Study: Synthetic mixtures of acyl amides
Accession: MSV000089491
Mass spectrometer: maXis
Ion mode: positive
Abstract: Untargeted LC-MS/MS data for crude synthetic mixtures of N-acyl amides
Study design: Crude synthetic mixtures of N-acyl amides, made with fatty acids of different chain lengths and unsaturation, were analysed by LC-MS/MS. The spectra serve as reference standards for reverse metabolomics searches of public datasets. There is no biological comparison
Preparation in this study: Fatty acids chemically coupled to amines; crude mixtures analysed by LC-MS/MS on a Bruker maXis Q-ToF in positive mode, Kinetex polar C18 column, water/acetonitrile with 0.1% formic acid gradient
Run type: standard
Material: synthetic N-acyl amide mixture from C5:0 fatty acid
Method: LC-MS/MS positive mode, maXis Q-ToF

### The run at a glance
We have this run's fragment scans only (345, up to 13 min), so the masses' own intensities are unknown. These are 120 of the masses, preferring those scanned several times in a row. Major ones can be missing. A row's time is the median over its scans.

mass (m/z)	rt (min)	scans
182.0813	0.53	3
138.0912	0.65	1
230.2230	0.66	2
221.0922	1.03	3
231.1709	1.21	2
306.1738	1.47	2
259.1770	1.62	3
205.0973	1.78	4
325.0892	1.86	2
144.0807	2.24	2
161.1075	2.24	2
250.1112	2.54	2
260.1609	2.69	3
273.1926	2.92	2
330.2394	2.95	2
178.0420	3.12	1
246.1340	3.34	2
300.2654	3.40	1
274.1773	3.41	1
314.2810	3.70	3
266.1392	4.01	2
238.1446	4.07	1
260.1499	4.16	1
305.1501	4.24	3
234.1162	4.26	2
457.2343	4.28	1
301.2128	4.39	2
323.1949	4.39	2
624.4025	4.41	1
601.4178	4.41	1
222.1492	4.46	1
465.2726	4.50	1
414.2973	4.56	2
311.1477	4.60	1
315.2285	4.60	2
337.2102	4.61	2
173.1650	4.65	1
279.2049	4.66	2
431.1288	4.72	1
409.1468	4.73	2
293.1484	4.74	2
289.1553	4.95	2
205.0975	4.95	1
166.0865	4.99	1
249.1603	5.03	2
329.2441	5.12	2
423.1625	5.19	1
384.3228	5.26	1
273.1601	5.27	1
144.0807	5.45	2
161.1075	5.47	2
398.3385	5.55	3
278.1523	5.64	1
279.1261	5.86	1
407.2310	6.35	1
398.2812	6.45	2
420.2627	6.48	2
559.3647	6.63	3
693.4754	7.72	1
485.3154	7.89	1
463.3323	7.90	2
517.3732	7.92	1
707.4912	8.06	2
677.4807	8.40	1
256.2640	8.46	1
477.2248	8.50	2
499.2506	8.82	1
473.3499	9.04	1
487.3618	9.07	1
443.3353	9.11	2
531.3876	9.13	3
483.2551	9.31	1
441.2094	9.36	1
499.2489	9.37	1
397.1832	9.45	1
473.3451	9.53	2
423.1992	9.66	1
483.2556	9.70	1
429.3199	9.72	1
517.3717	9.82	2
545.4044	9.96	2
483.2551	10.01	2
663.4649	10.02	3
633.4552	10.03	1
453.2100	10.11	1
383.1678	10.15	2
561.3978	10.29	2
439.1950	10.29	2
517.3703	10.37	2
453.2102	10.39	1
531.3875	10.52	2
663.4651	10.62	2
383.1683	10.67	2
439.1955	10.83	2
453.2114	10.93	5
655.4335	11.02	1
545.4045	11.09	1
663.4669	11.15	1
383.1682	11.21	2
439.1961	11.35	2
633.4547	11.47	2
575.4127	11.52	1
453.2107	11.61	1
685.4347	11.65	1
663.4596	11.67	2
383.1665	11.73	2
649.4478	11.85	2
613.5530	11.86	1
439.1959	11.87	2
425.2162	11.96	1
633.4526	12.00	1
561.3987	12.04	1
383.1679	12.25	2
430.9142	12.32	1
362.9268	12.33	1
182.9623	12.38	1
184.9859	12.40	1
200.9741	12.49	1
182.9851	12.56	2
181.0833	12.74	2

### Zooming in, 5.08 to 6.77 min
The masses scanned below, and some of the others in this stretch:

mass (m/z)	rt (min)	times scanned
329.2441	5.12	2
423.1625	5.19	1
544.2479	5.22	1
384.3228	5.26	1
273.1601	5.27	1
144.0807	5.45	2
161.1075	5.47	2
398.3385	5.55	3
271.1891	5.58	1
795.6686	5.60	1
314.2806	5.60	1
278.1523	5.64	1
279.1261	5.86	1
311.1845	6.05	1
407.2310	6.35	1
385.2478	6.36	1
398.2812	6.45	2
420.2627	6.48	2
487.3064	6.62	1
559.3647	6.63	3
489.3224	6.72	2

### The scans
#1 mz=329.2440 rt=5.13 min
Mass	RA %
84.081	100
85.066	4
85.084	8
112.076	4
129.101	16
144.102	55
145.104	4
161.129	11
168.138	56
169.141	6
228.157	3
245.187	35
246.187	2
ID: Ion C17H33N2O4+, likely [M+H]+ of C17H32N2O4; structure open. Estimated probability 0.91. Likely class: Carboxylic acids and derivatives.
Assigned peaks:
  168.138: C10H18NO+
  161.129: C7H17N2O2+
  144.102: C7H14NO2+
  129.101: C6H13N2O+
  112.076: C6H10NO+
  85.066: C5H9O+
  84.081: C5H10N+

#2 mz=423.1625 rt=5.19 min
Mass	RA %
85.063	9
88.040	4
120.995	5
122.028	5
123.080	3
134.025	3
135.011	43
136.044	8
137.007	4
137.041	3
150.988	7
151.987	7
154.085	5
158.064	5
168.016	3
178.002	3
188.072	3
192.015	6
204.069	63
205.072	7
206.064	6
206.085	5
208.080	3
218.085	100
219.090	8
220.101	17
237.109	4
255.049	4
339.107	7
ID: Best ion formula, uncertain: C17H31N2O6S2+. Estimated probability 0.52.
Assigned peaks:
  220.101: C9H18NO3S+
  218.085: C9H16NO3S+
  206.085: C8H16NO3S+
  206.064: C11H12NOS+
  204.069: C8H14NO3S+
  192.015: C6H10NO2S2+
  158.064: C7H12NOS+
  150.988: C4H7O2S2+
  135.011: C4H7O3S+
  122.028: C3H8NO2S+
  120.995: C3H5O3S+
Ranked candidates for C17H30N2O6S2 [M+H]+:
  O=C(O)CCCCC(=O)NCCSSCCCC(=O)N1CC(O)CC1CO 22%
  CC(C)CC(=O)NC(CSSCC(NC(=O)CC(C)(C)C)C(=O)O)C(=O)O 4%
  other 74%

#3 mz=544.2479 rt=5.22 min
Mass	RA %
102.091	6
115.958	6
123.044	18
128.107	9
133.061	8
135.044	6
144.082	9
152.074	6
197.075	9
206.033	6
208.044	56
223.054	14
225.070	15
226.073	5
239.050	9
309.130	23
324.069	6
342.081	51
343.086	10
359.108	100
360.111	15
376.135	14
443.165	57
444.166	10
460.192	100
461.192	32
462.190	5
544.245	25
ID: Small ions: 128.107 C7H14NO+, 102.091 C5H12NO+.

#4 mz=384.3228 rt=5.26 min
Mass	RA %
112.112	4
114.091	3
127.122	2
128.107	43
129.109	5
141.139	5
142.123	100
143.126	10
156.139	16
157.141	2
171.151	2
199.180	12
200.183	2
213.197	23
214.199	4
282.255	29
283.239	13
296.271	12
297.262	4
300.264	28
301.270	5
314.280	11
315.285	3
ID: Ion C21H42N3O3+, likely [M+H]+ of C21H41N3O3; structure open. Estimated probability 0.71.
Assigned peaks:
  314.280: C17H36N3O2+ loss of C4H6O
  300.264: C16H34N3O2+ loss of C5H8O
  296.271: C17H34N3O+ loss of C4H8O2
  283.239: C16H31N2O2+
  199.180: C11H23N2O+
  156.139: C9H18NO+
  142.123: C8H16NO+
  141.139: C8H17N2+
  128.107: C7H14NO+
  112.112: C7H14N+

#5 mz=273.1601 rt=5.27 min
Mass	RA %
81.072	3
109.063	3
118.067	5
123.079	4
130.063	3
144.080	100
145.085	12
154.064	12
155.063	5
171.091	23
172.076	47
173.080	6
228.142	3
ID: Ion C16H21N2O2+, likely [M+H]+ of C16H20N2O2; structure open. Estimated probability 0.89. Likely class: Indoles and derivatives.
Assigned peaks:
  172.076: C11H10NO+
  171.091: C11H11N2+
  144.080: C10H10N+
Ranked candidates for C16H20N2O2 [M+H]+:
  Nematophin, CCC(C)C(=O)C(=O)NCCc1c[nH]c2ccccc12 18%
  other 82%

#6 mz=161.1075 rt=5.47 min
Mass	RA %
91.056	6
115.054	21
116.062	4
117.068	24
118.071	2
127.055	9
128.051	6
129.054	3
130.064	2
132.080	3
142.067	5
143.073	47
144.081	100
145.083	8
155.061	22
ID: Likely Tryptamine, NCCc1c[nH]c2ccccc12 (C10H12N2, [M+H]+). Estimated probability 0.83. Likely class: Indoles and derivatives.
Assigned peaks:
  144.081: C10H10N+ loss of NH3
  143.073: C10H9N+•
  115.054: C9H7+ loss of CH6N2
Ranked candidates for C10H12N2 [M+H]+:
  Tryptamine, NCCc1c[nH]c2ccccc12 83%
  other 17%

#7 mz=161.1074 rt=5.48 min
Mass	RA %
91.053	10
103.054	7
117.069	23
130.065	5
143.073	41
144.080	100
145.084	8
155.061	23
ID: Likely Tryptamine, NCCc1c[nH]c2ccccc12 (C10H12N2, [M+H]+). Estimated probability 0.82. Likely class: Indoles and derivatives.
Assigned peaks:
  144.080: C10H10N+ loss of NH3
  143.073: C10H9N+•
  130.065: C9H8N+ indolylmethyl (quinolinium)
  103.054: C8H7+ loss of C2H6N2
  91.053: C7H7+ loss of C3H6N2
Ranked candidates for C10H12N2 [M+H]+:
  Tryptamine, NCCc1c[nH]c2ccccc12 82%
  other 18%

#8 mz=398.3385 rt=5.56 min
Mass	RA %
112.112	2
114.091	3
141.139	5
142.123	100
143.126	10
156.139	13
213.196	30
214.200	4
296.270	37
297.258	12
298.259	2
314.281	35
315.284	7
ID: Ion C22H44N3O3+, likely [M+H]+ of C22H43N3O3; structure open. Estimated probability 0.98. Likely class: Fatty Acyls.
Assigned peaks:
  314.281: C17H36N3O2+ loss of C5H8O
  296.270: C17H34N3O+
  213.196: C12H25N2O+
  156.139: C9H18NO+
  142.123: C8H16NO+
  141.139: C8H17N2+

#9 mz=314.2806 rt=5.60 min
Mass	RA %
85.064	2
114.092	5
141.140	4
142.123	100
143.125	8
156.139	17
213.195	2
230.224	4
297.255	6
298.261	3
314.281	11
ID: Ion C17H36N3O2+, likely [M+H]+ of C17H35N3O2; structure open. Estimated probability 0.91.
Assigned peaks:
  314.281: C17H36N3O2+ (precursor)
  297.255: C17H33N2O2+ loss of NH3
  156.139: C9H18NO+
  142.123: C8H16NO+
  114.092: C6H12NO+

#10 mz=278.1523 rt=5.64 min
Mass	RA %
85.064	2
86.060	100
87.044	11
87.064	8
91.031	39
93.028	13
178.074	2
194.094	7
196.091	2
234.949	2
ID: Formula candidates: C12H25NO4P+, score 0.43; C13H25ClNO3+, score 0.09. Small ions: 87.044 C4H7O2+, 86.060 C4H8NO+.

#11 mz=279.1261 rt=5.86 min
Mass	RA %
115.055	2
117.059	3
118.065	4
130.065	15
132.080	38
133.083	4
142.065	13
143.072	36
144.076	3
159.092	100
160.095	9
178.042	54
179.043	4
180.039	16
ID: Formula candidates: C15H20ClN2O+, score 0.76; C14H20N2O2P+, score 0.19. If right, neutral C15H19ClN2O, [M+H]+. Assuming C15H20ClN2O+: fragment formulas: 178.042 C10H9ClN+, 159.092 C10H11N2+, 142.065 C10H8N+, 132.080 C9H10N+, 130.065 C9H8N+.

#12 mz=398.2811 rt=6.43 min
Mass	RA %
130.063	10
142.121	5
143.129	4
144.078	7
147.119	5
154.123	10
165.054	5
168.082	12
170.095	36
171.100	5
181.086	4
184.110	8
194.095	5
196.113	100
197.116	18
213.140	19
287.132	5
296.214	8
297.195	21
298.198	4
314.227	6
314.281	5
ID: Best ion formula, uncertain: C24H36N3O2+. Another ion of the same compound would help confirm this. Estimated probability 0.82.
Assigned peaks:
  297.195: C19H25N2O+
  196.113: C14H14N+
  170.095: C12H12N+
  168.082: C12H10N+
  154.123: C9H16NO+

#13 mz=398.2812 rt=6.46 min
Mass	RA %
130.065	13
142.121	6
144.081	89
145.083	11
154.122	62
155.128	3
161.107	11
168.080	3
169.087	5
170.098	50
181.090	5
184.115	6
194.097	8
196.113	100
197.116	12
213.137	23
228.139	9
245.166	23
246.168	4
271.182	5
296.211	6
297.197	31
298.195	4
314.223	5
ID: Best ion formula, uncertain: C24H36N3O2+. Estimated probability 0.70.
Assigned peaks:
  314.223: C19H28N3O+ loss of C5H8O
  297.197: C19H25N2O+
  196.113: C14H14N+
  194.097: C14H12N+
  161.107: C10H13N2+
  154.122: C9H16NO+
  144.081: C10H10N+
  130.065: C9H8N+

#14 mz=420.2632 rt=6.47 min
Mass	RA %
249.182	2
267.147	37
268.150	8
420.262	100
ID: Ion C24H35N3NaO2+, likely [M+Na]+ of C24H35N3O2; structure open. Estimated probability 0.74.
Assigned peaks:
  420.262: C24H35N3NaO2+ (precursor)
  267.147: C15H20N2NaO+
  249.182: C14H26NaO2+

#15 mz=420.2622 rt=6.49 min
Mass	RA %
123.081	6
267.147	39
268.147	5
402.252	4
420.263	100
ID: Best ion formula, uncertain: C24H35N3NaO2+. Estimated probability 0.84.
Assigned peaks:
  420.263: C24H35N3NaO2+ (precursor)
  402.252: C24H33N3NaO+ loss of H2O
  267.147: C15H20N2NaO+
  123.081: C8H11O+

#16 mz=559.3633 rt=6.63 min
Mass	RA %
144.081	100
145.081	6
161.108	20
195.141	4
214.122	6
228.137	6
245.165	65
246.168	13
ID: Small ions: 161.108 C10H13N2+, 144.081 C10H10N+.

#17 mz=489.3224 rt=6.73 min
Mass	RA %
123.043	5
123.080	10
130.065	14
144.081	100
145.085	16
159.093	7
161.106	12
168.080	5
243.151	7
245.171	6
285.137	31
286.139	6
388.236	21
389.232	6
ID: Small ions: 144.081 C10H10N+, 130.065 C9H8N+.

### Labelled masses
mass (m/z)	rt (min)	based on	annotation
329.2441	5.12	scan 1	probably C17H32N2O4 [M+H]+
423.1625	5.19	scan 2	tentatively C17H31N2O6S2+
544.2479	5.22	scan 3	unlabelled
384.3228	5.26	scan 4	probably C21H41N3O3 [M+H]+
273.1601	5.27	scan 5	probably C16H20N2O2 [M+H]+
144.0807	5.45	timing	probably [M+H-NH3]+ of the molecule that gives 161.1075 (likely Tryptamine)
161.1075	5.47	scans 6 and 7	likely Tryptamine, C10H12N2 [M+H]+
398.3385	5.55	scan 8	probably C22H43N3O3 [M+H]+
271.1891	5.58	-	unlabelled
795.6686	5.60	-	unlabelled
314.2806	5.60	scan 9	probably C17H35N3O2 [M+H]+
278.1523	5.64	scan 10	unlabelled
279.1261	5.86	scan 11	unlabelled
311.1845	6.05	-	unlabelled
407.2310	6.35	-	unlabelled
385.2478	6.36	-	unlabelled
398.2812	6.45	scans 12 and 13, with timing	probably [M+H]+ of the molecule that gives 420.2627 (C24H35N3O2)
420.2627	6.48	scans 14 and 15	probably C24H35N3O2 [M+Na]+
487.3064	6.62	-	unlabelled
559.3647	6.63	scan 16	unlabelled
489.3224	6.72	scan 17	unlabelled

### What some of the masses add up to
- At 5.47 min, 2 masses probably come from one molecule, likely Tryptamine (C10H12N2): 161.1075 [M+H]+ and 144.0807 [M+H-NH3]+.
- At 6.48 min, 2 masses probably come from one molecule, C24H35N3O2: 420.2627 [M+Na]+ and 398.2812 [M+H]+.